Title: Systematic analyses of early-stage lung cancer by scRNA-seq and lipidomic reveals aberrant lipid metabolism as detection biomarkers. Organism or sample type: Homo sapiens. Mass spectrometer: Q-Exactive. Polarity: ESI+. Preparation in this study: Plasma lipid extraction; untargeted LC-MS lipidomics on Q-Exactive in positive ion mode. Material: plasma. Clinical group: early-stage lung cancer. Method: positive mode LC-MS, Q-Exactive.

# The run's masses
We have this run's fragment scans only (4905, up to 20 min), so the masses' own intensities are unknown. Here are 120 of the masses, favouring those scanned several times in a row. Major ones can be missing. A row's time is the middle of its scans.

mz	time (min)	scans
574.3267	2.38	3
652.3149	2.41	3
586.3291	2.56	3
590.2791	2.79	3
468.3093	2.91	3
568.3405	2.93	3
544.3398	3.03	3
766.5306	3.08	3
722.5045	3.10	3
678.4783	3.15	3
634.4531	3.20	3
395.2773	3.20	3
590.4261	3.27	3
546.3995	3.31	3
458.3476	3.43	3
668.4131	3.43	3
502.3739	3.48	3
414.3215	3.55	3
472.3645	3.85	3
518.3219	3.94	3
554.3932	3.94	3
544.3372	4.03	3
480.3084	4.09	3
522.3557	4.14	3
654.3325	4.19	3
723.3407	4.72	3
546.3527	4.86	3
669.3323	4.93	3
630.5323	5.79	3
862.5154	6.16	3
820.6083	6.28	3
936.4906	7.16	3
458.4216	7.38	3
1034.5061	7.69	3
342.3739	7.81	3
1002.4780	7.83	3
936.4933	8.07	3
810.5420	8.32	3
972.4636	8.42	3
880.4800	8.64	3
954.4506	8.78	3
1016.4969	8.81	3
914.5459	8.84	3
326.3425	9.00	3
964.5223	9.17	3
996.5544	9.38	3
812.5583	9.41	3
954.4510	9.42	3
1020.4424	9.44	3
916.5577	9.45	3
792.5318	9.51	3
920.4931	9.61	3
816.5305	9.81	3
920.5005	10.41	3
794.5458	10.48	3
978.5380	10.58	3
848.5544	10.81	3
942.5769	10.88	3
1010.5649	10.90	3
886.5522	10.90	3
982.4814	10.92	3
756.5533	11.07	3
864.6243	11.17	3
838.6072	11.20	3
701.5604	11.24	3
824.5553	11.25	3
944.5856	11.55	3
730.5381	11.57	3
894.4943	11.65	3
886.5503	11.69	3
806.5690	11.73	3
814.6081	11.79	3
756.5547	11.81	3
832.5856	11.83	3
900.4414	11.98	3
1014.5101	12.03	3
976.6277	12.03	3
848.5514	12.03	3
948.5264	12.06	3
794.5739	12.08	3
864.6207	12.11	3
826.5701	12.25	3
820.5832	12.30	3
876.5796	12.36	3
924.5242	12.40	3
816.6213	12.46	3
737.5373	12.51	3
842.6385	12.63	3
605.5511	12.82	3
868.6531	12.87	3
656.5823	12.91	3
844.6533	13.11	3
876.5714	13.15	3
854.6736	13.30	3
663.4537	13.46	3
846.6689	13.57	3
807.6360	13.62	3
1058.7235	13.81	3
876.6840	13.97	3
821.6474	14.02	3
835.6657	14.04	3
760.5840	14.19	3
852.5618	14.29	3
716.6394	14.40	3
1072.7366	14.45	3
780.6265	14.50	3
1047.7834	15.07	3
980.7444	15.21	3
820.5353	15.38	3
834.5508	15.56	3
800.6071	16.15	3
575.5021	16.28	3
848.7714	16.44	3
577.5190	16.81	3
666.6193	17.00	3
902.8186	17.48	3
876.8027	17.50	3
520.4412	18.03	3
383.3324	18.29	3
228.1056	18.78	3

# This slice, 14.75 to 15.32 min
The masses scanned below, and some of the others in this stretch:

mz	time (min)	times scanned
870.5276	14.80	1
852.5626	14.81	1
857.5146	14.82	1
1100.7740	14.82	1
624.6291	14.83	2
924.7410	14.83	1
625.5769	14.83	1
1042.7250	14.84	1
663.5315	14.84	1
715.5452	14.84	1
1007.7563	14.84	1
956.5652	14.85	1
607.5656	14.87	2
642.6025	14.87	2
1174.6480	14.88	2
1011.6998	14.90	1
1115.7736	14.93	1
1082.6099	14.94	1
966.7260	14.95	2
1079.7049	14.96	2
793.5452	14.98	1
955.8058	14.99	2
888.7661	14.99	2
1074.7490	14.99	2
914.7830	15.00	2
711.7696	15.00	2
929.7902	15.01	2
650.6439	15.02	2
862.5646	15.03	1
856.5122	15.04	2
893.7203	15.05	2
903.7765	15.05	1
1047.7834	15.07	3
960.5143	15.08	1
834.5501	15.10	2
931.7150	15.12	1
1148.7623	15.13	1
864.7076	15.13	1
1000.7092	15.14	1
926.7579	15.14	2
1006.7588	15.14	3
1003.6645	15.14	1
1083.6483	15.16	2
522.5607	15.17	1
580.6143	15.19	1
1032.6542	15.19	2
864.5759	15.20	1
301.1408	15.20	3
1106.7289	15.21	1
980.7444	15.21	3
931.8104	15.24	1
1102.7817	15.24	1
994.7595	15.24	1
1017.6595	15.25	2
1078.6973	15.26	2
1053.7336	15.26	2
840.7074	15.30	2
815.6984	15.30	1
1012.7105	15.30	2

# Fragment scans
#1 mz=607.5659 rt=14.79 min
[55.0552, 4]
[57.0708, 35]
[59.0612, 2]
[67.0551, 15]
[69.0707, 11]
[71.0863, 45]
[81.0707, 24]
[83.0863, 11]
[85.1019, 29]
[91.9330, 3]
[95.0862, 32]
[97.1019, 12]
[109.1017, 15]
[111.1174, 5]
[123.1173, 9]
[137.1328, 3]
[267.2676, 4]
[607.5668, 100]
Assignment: C39H75O4+; most likely C39H76O5 as [M+H-H2O]+. No structure assigned. Estimated probability 0.88. Likely class: Glycerolipids.
Assigned peaks:
- 607.5668 = precursor
- 267.2676 = C18H35O+
- 137.1328 = C10H17+
- 123.1173 = C9H15+
- 111.1174 = C8H15+
- 109.1017 = C8H13+
- 97.1019 = C7H13+
- 95.0862 = C7H11+
- 85.1019 = C6H13+
- 83.0863 = C6H11+
- 81.0707 = C6H9+
- 71.0863 = C5H11+
- 69.0707 = C5H9+
- 67.0551 = C5H7+
- 57.0708 = C4H9+
- 55.0552 = C4H7+

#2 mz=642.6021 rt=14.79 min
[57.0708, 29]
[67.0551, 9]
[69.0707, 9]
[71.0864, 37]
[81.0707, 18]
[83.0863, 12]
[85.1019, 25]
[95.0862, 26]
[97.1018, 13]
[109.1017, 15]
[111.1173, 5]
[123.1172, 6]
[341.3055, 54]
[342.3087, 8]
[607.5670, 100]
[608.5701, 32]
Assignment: Elutes with scan 1, and together they fit one molecule, C39H76O5, as [M+H-H2O]+ there and [M+NH4]+ here. [M+NH4]+ of DG 18:0_18:0, C39H76O5 (rule-based lipid annotation).
Assigned peaks:
- 607.5670 = C39H75O4+
- 341.3055 = C21H41O3+
- 123.1172 = C9H15+
- 111.1173 = C8H15+
- 109.1017 = C8H13+
- 97.1018 = C7H13+
- 95.0862 = C7H11+
- 85.1019 = C6H13+
- 83.0863 = C6H11+
- 81.0707 = C6H9+
- 71.0864 = C5H11+
- 69.0707 = C5H9+
- 67.0551 = C5H7+
- 57.0708 = C4H9+

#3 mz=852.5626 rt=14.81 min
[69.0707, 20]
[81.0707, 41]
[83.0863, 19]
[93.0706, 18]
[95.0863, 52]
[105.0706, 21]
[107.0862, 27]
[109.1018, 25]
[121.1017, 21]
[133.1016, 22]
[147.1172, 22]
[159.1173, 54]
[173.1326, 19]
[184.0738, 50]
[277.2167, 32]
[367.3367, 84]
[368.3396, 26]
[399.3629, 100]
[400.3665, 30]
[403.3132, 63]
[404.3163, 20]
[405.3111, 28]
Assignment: Fragments with one fitting formula: 159.1173 C12H15+, 147.1172 C11H15+, 133.1016 C10H13+, 121.1017 C9H13+, 109.1018 C8H13+, 107.0862 C8H11+, 105.0706 C8H9+, 95.0863 C7H11+, 93.0706 C7H9+, 83.0863 C6H11+, 81.0707 C6H9+, 69.0707 C5H9+. No confident formula. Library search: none.

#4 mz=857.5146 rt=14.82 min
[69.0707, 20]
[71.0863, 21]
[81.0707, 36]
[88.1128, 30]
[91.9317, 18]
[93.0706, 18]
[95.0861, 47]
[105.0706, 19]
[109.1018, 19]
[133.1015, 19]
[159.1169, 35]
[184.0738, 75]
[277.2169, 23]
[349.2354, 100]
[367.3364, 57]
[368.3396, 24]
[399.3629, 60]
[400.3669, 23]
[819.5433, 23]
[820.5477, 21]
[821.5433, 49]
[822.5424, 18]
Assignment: Losses from the precursor: HCl to 821.5433. Fragments with one fitting formula: 133.1015 C10H13+, 109.1018 C8H13+, 105.0706 C8H9+, 95.0861 C7H11+, 93.0706 C7H9+, 88.1128 C5H14N+, 81.0707 C6H9+, 71.0863 C5H11+, 69.0707 C5H9+. No confident formula. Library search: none.

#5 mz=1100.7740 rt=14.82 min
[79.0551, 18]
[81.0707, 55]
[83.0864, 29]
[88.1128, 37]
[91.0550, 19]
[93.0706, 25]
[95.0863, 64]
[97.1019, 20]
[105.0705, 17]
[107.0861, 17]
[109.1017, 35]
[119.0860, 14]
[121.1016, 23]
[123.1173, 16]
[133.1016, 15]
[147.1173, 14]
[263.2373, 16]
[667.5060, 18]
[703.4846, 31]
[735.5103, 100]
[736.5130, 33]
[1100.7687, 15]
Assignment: Fragments with one fitting formula: 147.1173 C11H15+, 133.1016 C10H13+, 123.1173 C9H15+, 121.1016 C9H13+, 119.0860 C9H11+, 109.1017 C8H13+, 107.0861 C8H11+, 105.0705 C8H9+, 97.1019 C7H13+, 95.0863 C7H11+, 93.0706 C7H9+, 91.0550 C7H7+, 88.1128 C5H14N+, 83.0864 C6H11+, 81.0707 C6H9+, 79.0551 C6H7+. Commonly read as 91.0550 (benzyl or tropylium), though other structures fit. No confident formula. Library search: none.

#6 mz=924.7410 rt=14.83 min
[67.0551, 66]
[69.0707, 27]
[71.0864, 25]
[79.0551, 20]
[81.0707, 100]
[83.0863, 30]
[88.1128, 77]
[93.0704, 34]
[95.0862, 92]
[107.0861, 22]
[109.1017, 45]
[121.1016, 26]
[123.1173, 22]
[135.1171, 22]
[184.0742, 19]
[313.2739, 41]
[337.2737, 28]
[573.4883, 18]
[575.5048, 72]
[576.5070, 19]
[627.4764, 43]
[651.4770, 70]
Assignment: Fragments with one fitting formula: 135.1171 C10H15+, 123.1173 C9H15+, 121.1016 C9H13+, 109.1017 C8H13+, 107.0861 C8H11+, 95.0862 C7H11+, 93.0704 C7H9+, 88.1128 C5H14N+, 83.0863 C6H11+, 81.0707 C6H9+, 79.0551 C6H7+, 71.0864 C5H11+, 69.0707 C5H9+, 67.0551 C5H7+. No confident formula. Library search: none.

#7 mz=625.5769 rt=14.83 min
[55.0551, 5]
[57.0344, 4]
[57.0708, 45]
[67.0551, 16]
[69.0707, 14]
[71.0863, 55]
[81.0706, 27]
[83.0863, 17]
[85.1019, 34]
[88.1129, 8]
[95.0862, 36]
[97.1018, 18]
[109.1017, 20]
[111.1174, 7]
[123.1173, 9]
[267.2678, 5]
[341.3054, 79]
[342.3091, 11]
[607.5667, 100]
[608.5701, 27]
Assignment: Comes out with scan 2, and the two masses fit one molecule, C39H76O5, as [M+NH4]+ there and [M+H]+ here. That would make the ion C39H77O5+.
Assigned peaks:
- 607.5667 = C39H75O4+
- 341.3054 = C21H41O3+
- 267.2678 = C18H35O+
- 123.1173 = C9H15+
- 111.1174 = C8H15+
- 109.1017 = C8H13+
- 97.1018 = C7H13+
- 95.0862 = C7H11+
- 85.1019 = C6H13+
- 83.0863 = C6H11+
- 81.0706 = C6H9+
- 71.0863 = C5H11+
- 69.0707 = C5H9+
- 67.0551 = C5H7+
- 57.0708 = C4H9+
- 57.0344 = C3H5O+
- 55.0551 = C4H7+

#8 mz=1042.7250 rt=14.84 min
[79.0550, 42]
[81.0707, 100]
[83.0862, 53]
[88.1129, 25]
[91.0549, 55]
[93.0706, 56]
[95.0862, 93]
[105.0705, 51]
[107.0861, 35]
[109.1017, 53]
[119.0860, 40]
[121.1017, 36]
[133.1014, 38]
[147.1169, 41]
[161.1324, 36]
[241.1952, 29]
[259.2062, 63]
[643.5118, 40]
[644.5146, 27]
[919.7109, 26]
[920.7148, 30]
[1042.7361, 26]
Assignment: Fragments with one fitting formula: 133.1014 C10H13+, 121.1017 C9H13+, 119.0860 C9H11+, 109.1017 C8H13+, 107.0861 C8H11+, 105.0705 C8H9+, 95.0862 C7H11+, 93.0706 C7H9+, 91.0549 C7H7+, 88.1129 C5H14N+, 83.0862 C6H11+, 81.0707 C6H9+, 79.0550 C6H7+. Commonly read as 91.0549 (benzyl or tropylium), though other structures fit. No confident formula. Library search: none.

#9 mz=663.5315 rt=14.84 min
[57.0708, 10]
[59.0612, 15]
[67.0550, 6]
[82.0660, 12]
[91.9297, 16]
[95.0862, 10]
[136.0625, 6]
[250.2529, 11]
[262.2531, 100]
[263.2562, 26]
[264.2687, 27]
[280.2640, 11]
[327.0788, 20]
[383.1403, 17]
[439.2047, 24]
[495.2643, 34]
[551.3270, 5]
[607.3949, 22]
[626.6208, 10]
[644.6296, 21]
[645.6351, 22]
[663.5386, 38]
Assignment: Comes out with scan 2, and the two masses fit one molecule, C39H76O5, as [M+NH4]+ there and [M+K]+ here. That would make the ion C39H76KO5+.

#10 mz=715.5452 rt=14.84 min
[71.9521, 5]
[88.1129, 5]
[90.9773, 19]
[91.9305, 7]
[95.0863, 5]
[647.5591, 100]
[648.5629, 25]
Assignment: Fragments with one fitting formula: 95.0863 C7H11+, 88.1129 C5H14N+. No confident formula. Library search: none.

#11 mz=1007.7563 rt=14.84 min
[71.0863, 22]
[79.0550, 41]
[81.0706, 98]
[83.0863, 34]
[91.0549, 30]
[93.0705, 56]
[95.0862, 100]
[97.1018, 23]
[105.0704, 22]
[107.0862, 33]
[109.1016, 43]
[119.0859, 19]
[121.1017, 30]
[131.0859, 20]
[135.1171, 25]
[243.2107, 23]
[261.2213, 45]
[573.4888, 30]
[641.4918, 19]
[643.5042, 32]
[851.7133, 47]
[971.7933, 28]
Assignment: Fragments with one fitting formula: 135.1171 C10H15+, 131.0859 C10H11+, 121.1017 C9H13+, 119.0859 C9H11+, 109.1016 C8H13+, 107.0862 C8H11+, 105.0704 C8H9+, 97.1018 C7H13+, 95.0862 C7H11+, 93.0705 C7H9+, 91.0549 C7H7+, 83.0863 C6H11+, 81.0706 C6H9+, 79.0550 C6H7+, 71.0863 C5H11+. Commonly read as 91.0549 (benzyl or tropylium), though other structures fit. No confident formula. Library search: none.

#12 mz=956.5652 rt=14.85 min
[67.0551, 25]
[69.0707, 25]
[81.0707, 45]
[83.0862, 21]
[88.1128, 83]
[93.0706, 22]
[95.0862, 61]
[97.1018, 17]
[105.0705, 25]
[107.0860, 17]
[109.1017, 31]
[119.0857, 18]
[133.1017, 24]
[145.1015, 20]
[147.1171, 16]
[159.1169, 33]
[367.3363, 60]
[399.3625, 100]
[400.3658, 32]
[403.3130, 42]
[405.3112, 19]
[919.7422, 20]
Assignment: Fragments with one fitting formula: 147.1171 C11H15+, 145.1015 C11H13+, 133.1017 C10H13+, 119.0857 C9H11+, 109.1017 C8H13+, 107.0860 C8H11+, 105.0705 C8H9+, 97.1018 C7H13+, 95.0862 C7H11+, 93.0706 C7H9+, 88.1128 C5H14N+, 83.0862 C6H11+, 81.0707 C6H9+, 69.0707 C5H9+, 67.0551 C5H7+. No confident formula. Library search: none.

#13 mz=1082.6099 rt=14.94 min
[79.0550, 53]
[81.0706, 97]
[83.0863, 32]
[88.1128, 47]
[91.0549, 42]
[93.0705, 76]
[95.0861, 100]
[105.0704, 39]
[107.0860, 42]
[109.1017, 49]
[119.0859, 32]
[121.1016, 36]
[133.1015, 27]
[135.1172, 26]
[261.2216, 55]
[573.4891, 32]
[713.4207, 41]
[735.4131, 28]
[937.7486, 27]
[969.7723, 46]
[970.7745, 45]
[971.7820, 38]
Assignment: Fragments with one fitting formula: 135.1172 C10H15+, 133.1015 C10H13+, 121.1016 C9H13+, 119.0859 C9H11+, 109.1017 C8H13+, 107.0860 C8H11+, 105.0704 C8H9+, 95.0861 C7H11+, 93.0705 C7H9+, 91.0549 C7H7+, 88.1128 C5H14N+, 83.0863 C6H11+, 81.0706 C6H9+, 79.0550 C6H7+. Commonly read as 91.0549 (benzyl or tropylium), though other structures fit. No confident formula. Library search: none.

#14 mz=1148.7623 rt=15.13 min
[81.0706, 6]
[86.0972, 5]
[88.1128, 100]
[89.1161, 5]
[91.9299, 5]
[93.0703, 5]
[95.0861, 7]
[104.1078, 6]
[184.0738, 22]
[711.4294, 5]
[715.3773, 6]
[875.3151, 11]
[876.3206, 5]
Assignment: Fragments with one fitting formula: 104.1078 C5H14NO+, 95.0861 C7H11+, 93.0703 C7H9+, 88.1128 C5H14N+, 86.0972 C5H12N+, 81.0706 C6H9+. No confident formula. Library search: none.

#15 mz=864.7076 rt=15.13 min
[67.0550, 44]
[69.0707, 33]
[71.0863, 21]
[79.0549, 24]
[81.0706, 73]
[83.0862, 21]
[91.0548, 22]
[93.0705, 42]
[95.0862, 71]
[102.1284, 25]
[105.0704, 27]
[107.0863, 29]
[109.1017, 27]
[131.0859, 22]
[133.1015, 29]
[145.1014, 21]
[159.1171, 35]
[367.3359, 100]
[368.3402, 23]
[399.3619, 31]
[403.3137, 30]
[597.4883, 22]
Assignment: Best ion formula, uncertain: C55H94NO6+. Estimated probability 0.57.
Assigned peaks:
- 597.4883 = C39H65O4+
- 399.3619 = C28H47O+
- 367.3359 = C27H43+
- 159.1171 = C12H15+
- 145.1014 = C11H13+
- 133.1015 = C10H13+
- 131.0859 = C10H11+
- 109.1017 = C8H13+
- 107.0863 = C8H11+
- 105.0704 = C8H9+
- 95.0862 = C7H11+
- 93.0705 = C7H9+
- 91.0548 = C7H7+
- 83.0862 = C6H11+
- 81.0706 = C6H9+
- 79.0549 = C6H7+
- 71.0863 = C5H11+
- 69.0707 = C5H9+
- 67.0550 = C5H7+

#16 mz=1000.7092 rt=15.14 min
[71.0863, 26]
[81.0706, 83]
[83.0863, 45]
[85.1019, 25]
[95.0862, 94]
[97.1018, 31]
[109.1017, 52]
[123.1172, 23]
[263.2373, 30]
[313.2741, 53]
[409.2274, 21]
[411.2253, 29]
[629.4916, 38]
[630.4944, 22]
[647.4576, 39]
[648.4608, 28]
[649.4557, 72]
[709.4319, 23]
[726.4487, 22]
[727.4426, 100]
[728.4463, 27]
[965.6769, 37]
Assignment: Losses from the precursor: H2O + NH3 to 965.6769. Fragments with one fitting formula: 123.1172 C9H15+, 109.1017 C8H13+, 97.1018 C7H13+, 95.0862 C7H11+, 85.1019 C6H13+, 83.0863 C6H11+, 81.0706 C6H9+, 71.0863 C5H11+. No confident formula. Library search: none.

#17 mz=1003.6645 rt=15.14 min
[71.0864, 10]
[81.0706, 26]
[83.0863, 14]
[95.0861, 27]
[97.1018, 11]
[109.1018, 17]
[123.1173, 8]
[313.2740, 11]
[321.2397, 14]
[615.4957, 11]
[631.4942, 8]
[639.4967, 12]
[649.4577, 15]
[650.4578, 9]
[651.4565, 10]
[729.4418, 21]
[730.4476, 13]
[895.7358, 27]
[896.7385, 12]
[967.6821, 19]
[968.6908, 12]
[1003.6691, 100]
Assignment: Fragments with one fitting formula: 123.1173 C9H15+, 109.1018 C8H13+, 97.1018 C7H13+, 95.0861 C7H11+, 83.0863 C6H11+, 81.0706 C6H9+, 71.0864 C5H11+. No confident formula. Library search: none.

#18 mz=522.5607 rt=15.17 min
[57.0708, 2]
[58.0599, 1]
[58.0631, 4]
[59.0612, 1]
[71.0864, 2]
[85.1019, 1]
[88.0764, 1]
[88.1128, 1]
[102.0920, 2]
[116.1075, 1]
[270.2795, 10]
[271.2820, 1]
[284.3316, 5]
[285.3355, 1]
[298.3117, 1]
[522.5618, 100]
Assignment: C35H72NO+; most likely C35H71NO as [M+H]+. No structure assigned. Estimated probability 0.78.
Assigned peaks:
- 522.5618 = precursor
- 298.3117 = C19H40NO+
- 284.3316 = C19H42N+
- 270.2795 = C17H36NO+
- 116.1075 = C6H14NO+
- 102.0920 = C5H12NO+
- 88.1128 = C5H14N+
- 88.0764 = C4H10NO+
- 85.1019 = C6H13+
- 71.0864 = C5H11+
- 57.0708 = C4H9+
Candidates for C35H71NO [M+H]+, with the chance of each:
- 0.18 CCCCCCCCCCCCCCCCCCN(C)C(=O)CCCCCCCCCCCCCCC (in silico)
- 0.03 N-octadecylheptadecanamide, CCCCCCCCCCCCCCCCCCNC(=O)CCCCCCCCCCCCCCCC
- 0.79 something else

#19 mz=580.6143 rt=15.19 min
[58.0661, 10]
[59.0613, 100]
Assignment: Fragments with one fitting formula: 59.0613 C2H7N2+, 58.0661 C3H8N+. Tentative formulas, best first: C37H78N3O+, score 0.20. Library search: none.

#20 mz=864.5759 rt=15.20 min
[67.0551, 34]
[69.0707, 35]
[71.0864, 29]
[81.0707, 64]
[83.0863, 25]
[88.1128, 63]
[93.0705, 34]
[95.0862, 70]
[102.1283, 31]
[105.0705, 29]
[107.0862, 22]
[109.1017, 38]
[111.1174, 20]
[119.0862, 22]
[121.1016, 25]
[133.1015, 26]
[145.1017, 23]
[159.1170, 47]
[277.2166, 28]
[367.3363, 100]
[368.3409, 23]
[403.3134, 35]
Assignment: Fragments with one fitting formula: 145.1017 C11H13+, 133.1015 C10H13+, 121.1016 C9H13+, 119.0862 C9H11+, 111.1174 C8H15+, 109.1017 C8H13+, 107.0862 C8H11+, 105.0705 C8H9+, 102.1283 C6H16N+, 95.0862 C7H11+, 93.0705 C7H9+, 88.1128 C5H14N+, 83.0863 C6H11+, 81.0707 C6H9+, 71.0864 C5H11+, 69.0707 C5H9+, 67.0551 C5H7+. No confident formula. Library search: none. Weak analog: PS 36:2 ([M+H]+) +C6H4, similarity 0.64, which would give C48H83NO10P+.

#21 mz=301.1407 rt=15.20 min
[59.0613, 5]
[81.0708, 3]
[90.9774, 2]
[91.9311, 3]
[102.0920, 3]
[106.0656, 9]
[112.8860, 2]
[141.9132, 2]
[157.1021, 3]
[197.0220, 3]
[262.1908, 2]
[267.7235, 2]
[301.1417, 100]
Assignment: Best ion formula, uncertain: C16H22NaO4+. This scan alone may not settle the call.

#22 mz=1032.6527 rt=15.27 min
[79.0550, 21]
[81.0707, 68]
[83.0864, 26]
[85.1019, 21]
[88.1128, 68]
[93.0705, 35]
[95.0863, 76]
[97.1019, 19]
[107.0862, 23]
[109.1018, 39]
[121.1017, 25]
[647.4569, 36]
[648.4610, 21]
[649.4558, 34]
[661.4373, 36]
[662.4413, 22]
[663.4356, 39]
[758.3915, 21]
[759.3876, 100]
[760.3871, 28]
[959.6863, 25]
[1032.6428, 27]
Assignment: Fragments with one fitting formula: 121.1017 C9H13+, 109.1018 C8H13+, 107.0862 C8H11+, 97.1019 C7H13+, 95.0863 C7H11+, 93.0705 C7H9+, 88.1128 C5H14N+, 85.1019 C6H13+, 83.0864 C6H11+, 81.0707 C6H9+, 79.0550 C6H7+. No confident formula. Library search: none.

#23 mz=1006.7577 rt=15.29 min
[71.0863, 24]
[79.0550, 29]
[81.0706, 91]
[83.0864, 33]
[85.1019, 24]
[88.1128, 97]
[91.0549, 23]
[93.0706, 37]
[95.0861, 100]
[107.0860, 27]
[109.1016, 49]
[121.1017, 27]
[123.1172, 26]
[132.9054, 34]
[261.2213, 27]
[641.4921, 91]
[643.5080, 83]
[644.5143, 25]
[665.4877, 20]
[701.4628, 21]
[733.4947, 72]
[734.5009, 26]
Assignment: Fragments with one fitting formula: 123.1172 C9H15+, 121.1017 C9H13+, 109.1016 C8H13+, 107.0860 C8H11+, 95.0861 C7H11+, 93.0706 C7H9+, 91.0549 C7H7+, 88.1128 C5H14N+, 85.1019 C6H13+, 83.0864 C6H11+, 81.0706 C6H9+, 79.0550 C6H7+, 71.0863 C5H11+. Commonly read as 91.0549 (benzyl or tropylium), though other structures fit. No confident formula. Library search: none.

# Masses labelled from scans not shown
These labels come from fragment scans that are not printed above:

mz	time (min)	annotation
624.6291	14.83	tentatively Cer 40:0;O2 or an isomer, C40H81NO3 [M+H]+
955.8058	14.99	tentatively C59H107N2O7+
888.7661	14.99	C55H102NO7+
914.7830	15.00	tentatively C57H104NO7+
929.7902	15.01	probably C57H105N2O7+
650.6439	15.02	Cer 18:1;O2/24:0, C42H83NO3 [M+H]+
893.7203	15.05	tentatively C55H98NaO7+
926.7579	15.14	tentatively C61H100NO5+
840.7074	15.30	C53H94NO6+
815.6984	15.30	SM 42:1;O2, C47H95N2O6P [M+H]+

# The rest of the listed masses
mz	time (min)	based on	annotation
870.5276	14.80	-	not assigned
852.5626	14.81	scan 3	not assigned
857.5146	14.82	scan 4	not assigned
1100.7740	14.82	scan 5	not assigned
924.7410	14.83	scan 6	not assigned
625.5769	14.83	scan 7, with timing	probably [M+H]+ of the molecule that gives 642.6025 (DG 18:0_18:0)
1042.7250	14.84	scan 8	not assigned
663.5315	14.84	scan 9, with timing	probably [M+K]+ of the molecule that gives 642.6025 (DG 18:0_18:0)
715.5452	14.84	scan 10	not assigned
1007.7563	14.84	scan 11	not assigned
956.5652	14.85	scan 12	not assigned
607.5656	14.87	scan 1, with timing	probably [M+H-H2O]+ of the molecule that gives 642.6025 (DG 18:0_18:0)
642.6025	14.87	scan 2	DG 18:0_18:0, C39H76O5 [M+NH4]+
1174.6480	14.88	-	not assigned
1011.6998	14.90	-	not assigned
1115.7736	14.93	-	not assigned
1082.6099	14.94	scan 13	not assigned
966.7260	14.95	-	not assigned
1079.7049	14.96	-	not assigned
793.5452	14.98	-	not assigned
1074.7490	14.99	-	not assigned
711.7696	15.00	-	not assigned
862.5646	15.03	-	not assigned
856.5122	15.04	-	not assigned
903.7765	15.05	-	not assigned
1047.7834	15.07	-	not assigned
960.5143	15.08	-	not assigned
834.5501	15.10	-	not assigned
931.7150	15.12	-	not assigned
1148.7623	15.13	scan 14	not assigned
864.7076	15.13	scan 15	tentatively C55H94NO6+
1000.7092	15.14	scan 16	not assigned
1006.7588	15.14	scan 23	not assigned
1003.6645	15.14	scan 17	not assigned
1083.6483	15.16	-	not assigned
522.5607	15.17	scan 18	probably C35H71NO [M+H]+
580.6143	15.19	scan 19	not assigned
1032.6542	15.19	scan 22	not assigned
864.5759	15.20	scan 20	not assigned
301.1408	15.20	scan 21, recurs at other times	tentatively C16H22NaO4+ (perhaps background, or a peak's tail)
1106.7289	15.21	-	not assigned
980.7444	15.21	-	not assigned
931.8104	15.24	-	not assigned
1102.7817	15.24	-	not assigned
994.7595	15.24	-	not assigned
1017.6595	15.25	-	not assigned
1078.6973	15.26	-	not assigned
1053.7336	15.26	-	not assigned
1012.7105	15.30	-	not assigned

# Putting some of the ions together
- At 14.87 min, 4 masses probably come from one molecule, DG 18:0_18:0 (C39H76O5): 642.6025 [M+NH4]+, 625.5769 [M+H]+, 663.5315 [M+K]+ and 607.5656 [M+H-H2O]+.